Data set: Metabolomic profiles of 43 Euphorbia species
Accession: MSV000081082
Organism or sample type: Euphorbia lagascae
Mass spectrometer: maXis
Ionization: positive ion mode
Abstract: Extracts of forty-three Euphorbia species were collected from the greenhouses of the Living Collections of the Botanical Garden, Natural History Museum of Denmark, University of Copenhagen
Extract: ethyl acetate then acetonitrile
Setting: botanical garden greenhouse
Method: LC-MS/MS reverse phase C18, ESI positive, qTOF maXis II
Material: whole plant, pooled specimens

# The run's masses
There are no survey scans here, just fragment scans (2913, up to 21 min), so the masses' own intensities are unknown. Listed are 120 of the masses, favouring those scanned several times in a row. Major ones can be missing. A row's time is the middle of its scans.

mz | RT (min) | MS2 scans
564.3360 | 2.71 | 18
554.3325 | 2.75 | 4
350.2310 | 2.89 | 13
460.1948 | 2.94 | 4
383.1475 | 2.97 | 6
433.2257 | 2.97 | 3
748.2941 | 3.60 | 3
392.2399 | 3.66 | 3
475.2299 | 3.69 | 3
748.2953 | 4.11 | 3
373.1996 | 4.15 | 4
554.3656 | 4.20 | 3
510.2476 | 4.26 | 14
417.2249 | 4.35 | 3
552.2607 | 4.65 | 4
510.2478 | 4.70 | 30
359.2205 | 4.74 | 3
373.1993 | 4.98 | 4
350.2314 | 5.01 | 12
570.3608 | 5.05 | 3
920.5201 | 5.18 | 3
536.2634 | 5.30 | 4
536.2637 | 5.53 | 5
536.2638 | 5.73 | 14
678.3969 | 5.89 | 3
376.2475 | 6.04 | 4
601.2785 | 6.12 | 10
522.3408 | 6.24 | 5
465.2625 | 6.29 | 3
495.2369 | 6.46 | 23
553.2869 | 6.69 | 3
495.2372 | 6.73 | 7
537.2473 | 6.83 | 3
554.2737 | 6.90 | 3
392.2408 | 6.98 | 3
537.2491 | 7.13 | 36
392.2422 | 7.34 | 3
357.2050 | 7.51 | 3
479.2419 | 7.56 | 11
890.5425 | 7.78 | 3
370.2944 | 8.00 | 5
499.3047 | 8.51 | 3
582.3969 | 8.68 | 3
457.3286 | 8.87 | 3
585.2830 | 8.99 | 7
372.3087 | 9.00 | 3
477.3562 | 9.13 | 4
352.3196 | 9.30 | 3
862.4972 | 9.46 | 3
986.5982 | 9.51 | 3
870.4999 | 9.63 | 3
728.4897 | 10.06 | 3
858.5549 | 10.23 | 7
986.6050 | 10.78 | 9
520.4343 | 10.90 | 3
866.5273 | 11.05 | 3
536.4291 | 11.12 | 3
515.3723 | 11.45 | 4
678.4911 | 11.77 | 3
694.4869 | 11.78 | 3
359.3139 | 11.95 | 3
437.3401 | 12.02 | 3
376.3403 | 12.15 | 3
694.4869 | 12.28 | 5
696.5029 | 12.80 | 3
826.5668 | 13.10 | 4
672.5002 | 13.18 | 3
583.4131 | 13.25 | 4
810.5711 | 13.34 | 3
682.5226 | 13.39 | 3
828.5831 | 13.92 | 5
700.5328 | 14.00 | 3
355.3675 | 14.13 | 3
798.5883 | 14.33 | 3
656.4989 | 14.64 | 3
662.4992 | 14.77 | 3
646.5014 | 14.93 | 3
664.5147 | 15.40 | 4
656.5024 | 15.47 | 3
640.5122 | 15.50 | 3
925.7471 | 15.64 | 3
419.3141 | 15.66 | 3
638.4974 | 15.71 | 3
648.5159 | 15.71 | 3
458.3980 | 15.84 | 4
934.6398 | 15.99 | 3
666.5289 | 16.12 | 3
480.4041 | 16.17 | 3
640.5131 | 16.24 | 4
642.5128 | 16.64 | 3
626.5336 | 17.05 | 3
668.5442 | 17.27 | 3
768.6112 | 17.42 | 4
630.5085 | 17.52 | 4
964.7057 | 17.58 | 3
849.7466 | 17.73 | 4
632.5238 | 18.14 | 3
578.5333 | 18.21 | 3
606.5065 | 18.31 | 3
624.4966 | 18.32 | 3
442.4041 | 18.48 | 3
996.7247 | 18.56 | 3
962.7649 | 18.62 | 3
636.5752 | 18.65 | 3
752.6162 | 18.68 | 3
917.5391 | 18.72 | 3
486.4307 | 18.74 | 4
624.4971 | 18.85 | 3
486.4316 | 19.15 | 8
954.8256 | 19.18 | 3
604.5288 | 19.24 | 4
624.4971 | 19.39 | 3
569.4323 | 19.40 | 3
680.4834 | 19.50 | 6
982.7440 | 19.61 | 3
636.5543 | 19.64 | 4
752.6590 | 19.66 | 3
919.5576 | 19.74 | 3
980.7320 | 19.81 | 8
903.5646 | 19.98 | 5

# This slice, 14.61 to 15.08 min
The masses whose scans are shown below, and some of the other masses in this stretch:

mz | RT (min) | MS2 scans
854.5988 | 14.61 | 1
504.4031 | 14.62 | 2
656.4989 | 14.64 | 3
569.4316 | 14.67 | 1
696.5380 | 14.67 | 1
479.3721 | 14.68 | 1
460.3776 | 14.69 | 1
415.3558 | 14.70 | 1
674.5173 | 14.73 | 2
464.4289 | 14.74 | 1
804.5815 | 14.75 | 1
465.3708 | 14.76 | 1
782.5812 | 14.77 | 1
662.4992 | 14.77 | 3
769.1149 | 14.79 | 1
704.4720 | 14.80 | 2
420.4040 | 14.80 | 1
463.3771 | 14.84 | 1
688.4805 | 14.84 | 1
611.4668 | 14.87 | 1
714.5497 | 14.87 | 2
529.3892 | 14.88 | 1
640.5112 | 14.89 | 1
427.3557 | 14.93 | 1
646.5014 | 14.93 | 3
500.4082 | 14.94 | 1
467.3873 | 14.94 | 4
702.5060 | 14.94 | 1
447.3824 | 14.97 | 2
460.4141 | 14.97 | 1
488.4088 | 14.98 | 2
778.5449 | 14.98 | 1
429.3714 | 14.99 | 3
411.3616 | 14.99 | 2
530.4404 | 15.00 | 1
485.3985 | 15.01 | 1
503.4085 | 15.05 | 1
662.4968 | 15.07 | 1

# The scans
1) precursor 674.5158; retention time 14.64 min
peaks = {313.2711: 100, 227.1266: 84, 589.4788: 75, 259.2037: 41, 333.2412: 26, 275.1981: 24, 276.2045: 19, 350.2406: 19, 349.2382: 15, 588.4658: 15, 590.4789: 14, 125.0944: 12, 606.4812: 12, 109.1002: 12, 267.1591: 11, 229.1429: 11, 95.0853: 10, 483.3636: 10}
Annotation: Small ions: 109.1002 C8H13+, 95.0853 C7H11+.

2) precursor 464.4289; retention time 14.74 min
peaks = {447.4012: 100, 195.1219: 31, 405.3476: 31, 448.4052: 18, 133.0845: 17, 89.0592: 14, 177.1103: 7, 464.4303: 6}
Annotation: Tentatively 2-[2-[2-(2-octadecoxyethoxy)ethoxy]ethoxy]ethanol, CCCCCCCCCCCCCCCCCCOCCOCCOCCOCCO or a related isomer (C26H54O5, [M+NH4]+). (p = 0.53). Likely class: Organooxygen compounds.
Peak assignments:
- 195.1219 C8H19O5+
- 447.4012 C26H55O5+
- 464.4303 C26H58NO5+ precursor

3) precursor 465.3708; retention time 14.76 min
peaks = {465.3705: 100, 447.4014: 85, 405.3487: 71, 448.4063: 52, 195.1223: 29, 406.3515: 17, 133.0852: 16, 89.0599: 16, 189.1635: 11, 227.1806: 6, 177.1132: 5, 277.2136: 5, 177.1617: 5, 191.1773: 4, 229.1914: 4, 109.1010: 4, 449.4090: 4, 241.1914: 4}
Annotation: Ion formula C32H49O2+; adduct and structure open. This ion alone may not settle the call. Much of the strong signal is not assigned to this ion.

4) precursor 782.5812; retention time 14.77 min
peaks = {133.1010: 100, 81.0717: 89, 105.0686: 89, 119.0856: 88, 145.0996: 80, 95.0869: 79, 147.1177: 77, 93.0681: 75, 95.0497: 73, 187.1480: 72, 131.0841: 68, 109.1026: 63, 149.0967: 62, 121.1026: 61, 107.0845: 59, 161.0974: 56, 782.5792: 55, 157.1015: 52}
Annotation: Small ions: 145.0996 C11H13+, 131.0841 C10H11+, 107.0845 C8H11+, 105.0686 C8H9+.

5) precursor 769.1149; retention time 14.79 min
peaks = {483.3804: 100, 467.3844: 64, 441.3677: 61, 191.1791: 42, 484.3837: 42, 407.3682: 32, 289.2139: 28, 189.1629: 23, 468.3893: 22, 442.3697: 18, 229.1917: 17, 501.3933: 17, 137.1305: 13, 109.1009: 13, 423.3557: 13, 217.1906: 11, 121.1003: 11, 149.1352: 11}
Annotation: Small ions: 109.1009 C8H13+.

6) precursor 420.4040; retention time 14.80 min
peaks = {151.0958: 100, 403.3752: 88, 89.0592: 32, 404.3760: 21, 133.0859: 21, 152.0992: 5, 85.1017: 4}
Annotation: Tentatively 2-[2-(2-octadecoxyethoxy)ethoxy]ethanol, CCCCCCCCCCCCCCCCCCOCCOCCOCCO or a related isomer (C24H50O4, [M+NH4]+). (p = 0.51).
Peak assignments:
- 151.0958 C6H15O4+
- 403.3752 C24H51O4+

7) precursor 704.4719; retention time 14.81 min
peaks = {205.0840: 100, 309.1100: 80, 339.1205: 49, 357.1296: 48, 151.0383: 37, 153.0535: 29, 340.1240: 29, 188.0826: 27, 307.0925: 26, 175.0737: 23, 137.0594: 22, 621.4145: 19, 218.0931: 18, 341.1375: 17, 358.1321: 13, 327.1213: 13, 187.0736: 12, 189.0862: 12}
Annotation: Formula candidates: C40H66NO9+ 0.57. The first would be C40H65NO9 as [M+H]+. Under C40H66NO9+: fragments: 357.1296 C20H21O6+, 341.1375 C20H21O5+, 339.1205 C20H19O5+, 327.1213 C19H19O5+, 309.1100 C19H17O4+, 307.0925 C19H15O4+, 205.0840 C12H13O3+, 187.0736 C12H11O2+, 175.0737 C11H11O2+, 153.0535 C8H9O3+, 151.0383 C8H7O3+, 137.0594 C8H9O2+.

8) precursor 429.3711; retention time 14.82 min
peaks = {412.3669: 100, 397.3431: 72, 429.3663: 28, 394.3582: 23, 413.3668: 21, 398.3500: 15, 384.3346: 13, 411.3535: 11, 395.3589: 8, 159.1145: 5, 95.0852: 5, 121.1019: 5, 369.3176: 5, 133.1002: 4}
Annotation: C29H49O2+; most likely C29H48O2 as [M+H]+. No structure assigned. (p = 0.98). Likely class: Steroids and steroid derivatives.
Peak assignments:
- 95.0852 C7H11+
- 384.3346 C27H44O+•
- 394.3582 C29H46+•
- 397.3431 C28H45O+
- 398.3500 C28H46O+•
- 412.3669 C29H48O+•
- 429.3663 C29H49O2+ precursor
Possible structures for C29H48O2 [M+H]+ (probability):
- 1alpha-Hydroxyvitamin D5, C=C1C(=CC=C2CCCC3(C)C2CCC3C(C)CCC(CC)C(C)C)CC(O)CC1O: 18%
- 6alpha-hydroxystigmast-4-en-3-one, CCC(CCC(C)C1CCC2C3CC(O)C4=CC(=O)CCC4(C)C3CCC12C)C(C)C: 4%
- other: 78%

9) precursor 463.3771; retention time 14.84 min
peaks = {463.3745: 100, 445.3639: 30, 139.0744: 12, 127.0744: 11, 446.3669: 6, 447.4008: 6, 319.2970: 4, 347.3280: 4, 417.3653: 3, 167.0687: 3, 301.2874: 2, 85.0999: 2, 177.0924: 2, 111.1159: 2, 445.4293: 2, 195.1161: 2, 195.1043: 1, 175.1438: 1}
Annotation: Best ion formula, uncertain: C29H51O4+. (p = 0.58).
Peak assignments:
- 85.0999 C6H13+
- 111.1159 C8H15+
- 127.0744 C7H11O2+
- 139.0744 C8H11O2+
- 167.0687 C9H11O3+
- 195.1161 C15H15+
- 301.2874 C22H37+
- 319.2970 C22H39O+
- 347.3280 C24H43O+
- 445.3639 C29H49O3+
- 463.3745 C29H51O4+ precursor
Possible structures for C29H50O4 [M+H]+ (probability):
- Alpha-Tocospiro A, CC(=O)C1(O)C(C)=C(C)C(=O)C12CCC(C)(CCCC(C)CCCC(C)CCCC(C)C)O2: 23%
- CC(=O)C12OC(C)(CCCC(C)CCCC(C)CCCC(C)C)CCC1(O)C(=O)C(C)=C2C: 7%
- CC1=C(C)C(=O)C2(C)OC(C)(CCCC(C)CCCC(C)CCCC(C)C)CCC2(O)C1=O: 5%
- CC1=C(C)C(=O)C2(CCC(C)(O)CCCC(C)CCCC(C)CCCC(C)C)OC2(C)C1=O: 5%
- CC1=C(C)C(=O)C2(CCC(C)(CCCC(C)CCCC(C)CCCC(C)C)O2)C(C)(O)C1=O: 5%
- other: 55%

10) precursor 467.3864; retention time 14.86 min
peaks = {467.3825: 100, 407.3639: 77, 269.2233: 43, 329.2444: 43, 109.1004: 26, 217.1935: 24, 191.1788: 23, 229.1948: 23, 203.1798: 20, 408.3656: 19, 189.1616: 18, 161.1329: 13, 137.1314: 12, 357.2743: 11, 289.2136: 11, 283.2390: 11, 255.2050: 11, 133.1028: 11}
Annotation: Ion formula C32H51O2+; adduct and structure open. (p = 0.94).
Peak assignments:
- 109.1004 C8H13+
- 137.1314 C10H17+
- 189.1616 C14H21+
- 191.1788 C14H23+
- 217.1935 C16H25+
- 269.2233 C20H29+
- 283.2390 C21H31+
- 289.2136 C19H29O2+
- 329.2444 C22H33O2+
- 357.2743 C24H37O2+
- 407.3639 C30H47+
- 467.3825 C32H51O2+ precursor

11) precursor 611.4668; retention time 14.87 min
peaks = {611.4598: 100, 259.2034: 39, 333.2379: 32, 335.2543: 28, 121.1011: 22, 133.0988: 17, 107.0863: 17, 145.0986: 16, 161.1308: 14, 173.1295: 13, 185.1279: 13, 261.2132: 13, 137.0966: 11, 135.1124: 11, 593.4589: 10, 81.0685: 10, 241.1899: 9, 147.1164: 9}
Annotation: Best ion formula, uncertain: C39H63O5+.

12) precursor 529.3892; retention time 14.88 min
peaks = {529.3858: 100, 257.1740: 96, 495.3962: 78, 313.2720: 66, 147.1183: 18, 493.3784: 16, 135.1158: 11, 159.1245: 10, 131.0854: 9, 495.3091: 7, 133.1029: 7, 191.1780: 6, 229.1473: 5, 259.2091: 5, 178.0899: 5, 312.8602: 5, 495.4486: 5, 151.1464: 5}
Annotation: Small ions: 131.0854 C10H11+.

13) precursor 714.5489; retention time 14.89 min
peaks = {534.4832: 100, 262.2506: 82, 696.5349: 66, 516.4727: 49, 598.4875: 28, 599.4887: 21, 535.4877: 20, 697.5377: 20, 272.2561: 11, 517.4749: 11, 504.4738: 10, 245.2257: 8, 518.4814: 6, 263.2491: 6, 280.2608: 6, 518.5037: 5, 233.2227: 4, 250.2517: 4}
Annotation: A weak lead: HexCer 34:2;O3, C40H75NO9, [M+H]+. (p = 0.59).
Peak assignments:
- 245.2257 C18H29+
- 250.2517 C17H32N+
- 262.2506 C18H32N+
- 272.2561 C16H34NO2+
- 280.2608 C18H34NO+
- 504.4738 C33H62NO2+
- 516.4727 C34H62NO2+
- 534.4832 C34H64NO3+
- 598.4875 C39H66O4+•
- 599.4887 C38H65NO4+•
- 696.5349 C40H74NO8+

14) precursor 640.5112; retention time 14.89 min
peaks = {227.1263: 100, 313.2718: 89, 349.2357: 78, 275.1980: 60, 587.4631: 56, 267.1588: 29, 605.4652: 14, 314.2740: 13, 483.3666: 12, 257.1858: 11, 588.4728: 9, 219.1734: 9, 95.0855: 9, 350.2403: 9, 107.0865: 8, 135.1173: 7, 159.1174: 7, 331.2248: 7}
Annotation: Ion formula C37H70NO7+; adduct and structure open. (p = 0.97).
Peak assignments:
- 95.0855 C7H11+
- 219.1734 C15H23O+
- 227.1263 C12H19O4+
- 267.1588 C18H21NO+•
- 275.1980 C18H27O2+
- 313.2718 C19H37O3+
- 331.2248 C21H31O3+
- 349.2357 C21H33O4+
- 483.3666 C28H51O6+
- 587.4631 C37H63O5+

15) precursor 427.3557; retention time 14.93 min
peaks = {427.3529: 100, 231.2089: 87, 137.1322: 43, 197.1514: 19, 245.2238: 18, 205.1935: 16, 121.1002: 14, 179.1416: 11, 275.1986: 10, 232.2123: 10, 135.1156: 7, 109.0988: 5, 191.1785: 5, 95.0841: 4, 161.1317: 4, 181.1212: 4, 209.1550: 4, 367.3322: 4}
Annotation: Ion formula C29H47O2+; adduct and structure open. (p = 1.00).
Peak assignments:
- 95.0841 C7H11+
- 137.1322 C10H17+
- 179.1416 C12H19O+
- 181.1212 C11H17O2+
- 191.1785 C14H23+
- 197.1514 C12H21O2+
- 205.1935 C15H25+
- 231.2089 C17H27+
- 245.2238 C18H29+
- 275.1986 C18H27O2+
- 367.3322 C27H43+
- 427.3529 C29H47O2+ precursor

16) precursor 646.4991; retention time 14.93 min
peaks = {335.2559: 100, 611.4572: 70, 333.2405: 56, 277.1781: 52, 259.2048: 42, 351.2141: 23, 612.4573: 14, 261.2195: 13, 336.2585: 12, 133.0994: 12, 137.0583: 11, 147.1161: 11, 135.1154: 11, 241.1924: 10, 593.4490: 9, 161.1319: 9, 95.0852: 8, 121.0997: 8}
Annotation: Best ion formula, uncertain: C39H68NO6+.
Peak assignments:
- 95.0852 C7H11+
- 137.0583 C8H9O2+
- 241.1924 C18H25+
- 259.2048 C18H27O+
- 261.2195 C18H29O+
- 277.1781 C17H25O3+
- 333.2405 C21H33O3+
- 335.2559 C21H35O3+
- 351.2141 C20H31O5+
- 593.4490 C39H61O4+
- 612.4573 C38H62NO5+

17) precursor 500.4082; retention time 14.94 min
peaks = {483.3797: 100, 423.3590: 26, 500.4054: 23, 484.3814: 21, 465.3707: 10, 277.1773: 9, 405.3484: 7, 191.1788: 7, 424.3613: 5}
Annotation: C32H54NO3+; most likely C32H50O3 as [M+NH4]+. No structure assigned. (p = 0.85).
Peak assignments:
- 191.1788 C14H23+
- 277.1773 C17H25O3+
- 405.3484 C30H45+
- 423.3590 C30H47O+
- 465.3707 C32H49O2+
- 483.3797 C32H51O3+
- 500.4054 C32H54NO3+ precursor

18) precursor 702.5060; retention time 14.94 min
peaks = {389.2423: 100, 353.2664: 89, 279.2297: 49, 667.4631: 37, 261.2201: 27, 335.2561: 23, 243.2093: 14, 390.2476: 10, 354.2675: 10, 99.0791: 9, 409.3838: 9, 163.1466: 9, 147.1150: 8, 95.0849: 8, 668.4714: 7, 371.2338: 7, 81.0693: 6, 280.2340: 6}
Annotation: Formula candidates: C38H73NO8P+ 0.82. The first would be C38H72NO8P as [M+H]+. Under C38H73NO8P+: peaks explained: 667.4631 C38H68O7P+, 389.2423 C20H38O5P+, 353.2664 C21H37O4+, 335.2561 C21H35O3+, 279.2297 C18H31O2+, 261.2201 C18H29O+, 243.2093 C18H27+, 163.1466 C12H19+, 99.0791 C6H11O+, 95.0849 C7H11+, 81.0693 C6H9+.

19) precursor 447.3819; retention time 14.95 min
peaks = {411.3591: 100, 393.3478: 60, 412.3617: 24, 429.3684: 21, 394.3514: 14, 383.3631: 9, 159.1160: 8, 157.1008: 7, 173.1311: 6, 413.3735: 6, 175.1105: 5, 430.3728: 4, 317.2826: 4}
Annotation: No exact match. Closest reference: cholestan-6-oxo-3,5-diol (LMST01010126), CC(C)CCCC(C)C1CCC2C3CC(=O)C4(O)CC(O)CCC4(C)C3CCC12C ([M+H]+ 419.3520), shifted by +28.0313 (+C2H4). Likely C29H50O3, observed as [M+H]+. Treat the relationship as a lead only.
Peak assignments:
- 157.1008 C12H13+
- 159.1160 C12H15+
- 173.1311 C13H17+
- 175.1105 C12H15O+
- 383.3631 C28H47+
- 393.3478 C29H45+
- 411.3591 C29H47O+
- 429.3684 C29H49O2+

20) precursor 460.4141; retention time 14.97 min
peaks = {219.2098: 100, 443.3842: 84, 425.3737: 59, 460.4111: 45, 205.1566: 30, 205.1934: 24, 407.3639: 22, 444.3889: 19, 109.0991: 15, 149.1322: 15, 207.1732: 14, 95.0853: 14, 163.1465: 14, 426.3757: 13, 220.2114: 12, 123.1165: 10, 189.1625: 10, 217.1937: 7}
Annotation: Ion formula C30H54NO2+; adduct and structure open. (p = 1.00).
Peak assignments:
- 95.0853 C7H11+
- 123.1165 C9H15+
- 163.1465 C12H19+
- 189.1625 C14H21+
- 205.1566 C14H21O+
- 205.1934 C15H25+
- 207.1732 C14H23O+
- 217.1937 C16H25+
- 219.2098 C16H27+
- 407.3639 C30H47+
- 425.3737 C30H49O+
- 443.3842 C30H51O2+
- 460.4111 C30H54NO2+ precursor

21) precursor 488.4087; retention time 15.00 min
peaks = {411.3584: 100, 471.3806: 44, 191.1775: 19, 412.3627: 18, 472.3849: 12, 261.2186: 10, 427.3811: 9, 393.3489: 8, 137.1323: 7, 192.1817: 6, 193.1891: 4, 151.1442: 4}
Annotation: Ion formula C31H54NO3+; adduct and structure open. (p = 1.00).
Peak assignments:
- 137.1323 C10H17+
- 191.1775 C14H23+
- 261.2186 C18H29O+
- 393.3489 C29H45+
- 411.3584 C29H47O+
- 471.3806 C31H51O3+

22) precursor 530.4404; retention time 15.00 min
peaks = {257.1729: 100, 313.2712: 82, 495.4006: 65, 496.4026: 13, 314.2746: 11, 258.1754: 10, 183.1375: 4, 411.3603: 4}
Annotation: Best ion formula, uncertain: C30H60NO6+.
Peak assignments:
- 183.1375 C11H19O2+
- 257.1729 C14H25O4+
- 313.2712 C19H37O3+
- 411.3603 C29H47O+
- 495.4006 C30H55O5+

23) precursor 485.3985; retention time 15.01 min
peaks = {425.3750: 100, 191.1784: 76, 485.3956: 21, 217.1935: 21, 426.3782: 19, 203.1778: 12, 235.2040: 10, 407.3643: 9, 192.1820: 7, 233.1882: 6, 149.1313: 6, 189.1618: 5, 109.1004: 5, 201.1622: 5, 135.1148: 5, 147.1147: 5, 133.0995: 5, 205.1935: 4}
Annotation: Ion formula C32H53O3+; adduct and structure open. (p = 1.00). Likely class: Prenol lipids.
Peak assignments:
- 109.1004 C8H13+
- 189.1618 C14H21+
- 191.1784 C14H23+
- 201.1622 C15H21+
- 203.1778 C15H23+
- 205.1935 C15H25+
- 217.1935 C16H25+
- 233.1882 C16H25O+
- 235.2040 C16H27O+
- 407.3643 C30H47+
- 425.3750 C30H49O+
- 485.3956 C32H53O3+ precursor

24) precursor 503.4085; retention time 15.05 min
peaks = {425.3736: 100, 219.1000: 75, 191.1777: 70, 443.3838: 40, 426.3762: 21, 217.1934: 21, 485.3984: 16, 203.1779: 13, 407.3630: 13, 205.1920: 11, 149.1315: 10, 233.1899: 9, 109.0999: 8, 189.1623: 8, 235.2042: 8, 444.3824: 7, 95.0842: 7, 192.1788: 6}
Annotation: Ion formula C32H55O4+; adduct and structure open. (p = 1.00).
Peak assignments:
- 95.0842 C7H11+
- 109.0999 C8H13+
- 189.1623 C14H21+
- 191.1777 C14H23+
- 203.1779 C15H23+
- 217.1934 C16H25+
- 219.1000 C13H15O3+
- 235.2042 C16H27O+
- 407.3630 C30H47+
- 425.3736 C30H49O+
- 443.3838 C30H51O2+

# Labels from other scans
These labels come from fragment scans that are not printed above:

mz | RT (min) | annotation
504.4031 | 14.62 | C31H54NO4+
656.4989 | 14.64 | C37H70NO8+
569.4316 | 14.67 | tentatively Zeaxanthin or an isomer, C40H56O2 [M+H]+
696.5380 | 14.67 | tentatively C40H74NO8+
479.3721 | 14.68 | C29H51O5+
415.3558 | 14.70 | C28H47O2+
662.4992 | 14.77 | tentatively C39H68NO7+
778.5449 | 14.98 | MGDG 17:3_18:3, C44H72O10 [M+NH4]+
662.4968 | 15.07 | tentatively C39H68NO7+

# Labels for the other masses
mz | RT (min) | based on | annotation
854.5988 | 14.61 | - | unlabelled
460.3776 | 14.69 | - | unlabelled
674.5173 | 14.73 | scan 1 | unlabelled
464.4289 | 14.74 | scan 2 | tentatively 2-[2-[2-(2-octadecoxyethoxy)ethoxy]ethoxy]ethanol or an isomer, C26H54O5 [M+NH4]+, usually a lab contaminant
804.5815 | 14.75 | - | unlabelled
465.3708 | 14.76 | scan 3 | probably C32H49O2+ (the spectrum may be mixed)
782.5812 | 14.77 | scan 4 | unlabelled
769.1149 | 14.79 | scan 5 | unlabelled
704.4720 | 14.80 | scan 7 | unlabelled
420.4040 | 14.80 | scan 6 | tentatively 2-[2-(2-octadecoxyethoxy)ethoxy]ethanol or an isomer, C24H50O4 [M+NH4]+, usually a lab contaminant
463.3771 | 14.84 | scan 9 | tentatively C29H51O4+
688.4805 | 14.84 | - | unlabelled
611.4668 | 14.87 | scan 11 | tentatively C39H63O5+
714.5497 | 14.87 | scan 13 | tentatively HexCer 34:2;O3, C40H75NO9 [M+H]+
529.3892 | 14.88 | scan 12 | unlabelled
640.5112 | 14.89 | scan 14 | C37H70NO7+
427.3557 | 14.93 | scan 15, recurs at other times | C29H47O2+ (perhaps background, or a peak's tail)
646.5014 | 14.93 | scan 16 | tentatively C39H68NO6+
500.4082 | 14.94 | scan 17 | probably C32H50O3 [M+NH4]+
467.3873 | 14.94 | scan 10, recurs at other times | C32H51O2+ (perhaps background, or a peak's tail)
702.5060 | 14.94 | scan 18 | unlabelled
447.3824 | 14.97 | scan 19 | probably C29H50O3 [M+H]+
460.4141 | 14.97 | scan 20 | C30H54NO2+
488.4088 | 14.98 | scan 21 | C31H54NO3+
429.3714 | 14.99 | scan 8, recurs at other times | probably C29H48O2 [M+H]+ (perhaps background, or a peak's tail)
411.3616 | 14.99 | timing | probably [M+H-2H2O]+ of the molecule that gives 447.3824 (C29H50O3)
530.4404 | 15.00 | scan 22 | tentatively C30H60NO6+
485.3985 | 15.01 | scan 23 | C32H53O3+
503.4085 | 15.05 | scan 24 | C32H55O4+

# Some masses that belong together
- At 14.97 min, 2 masses probably come from one molecule, C29H50O3: 447.3824 [M+H]+ and 411.3616 [M+H-2H2O]+.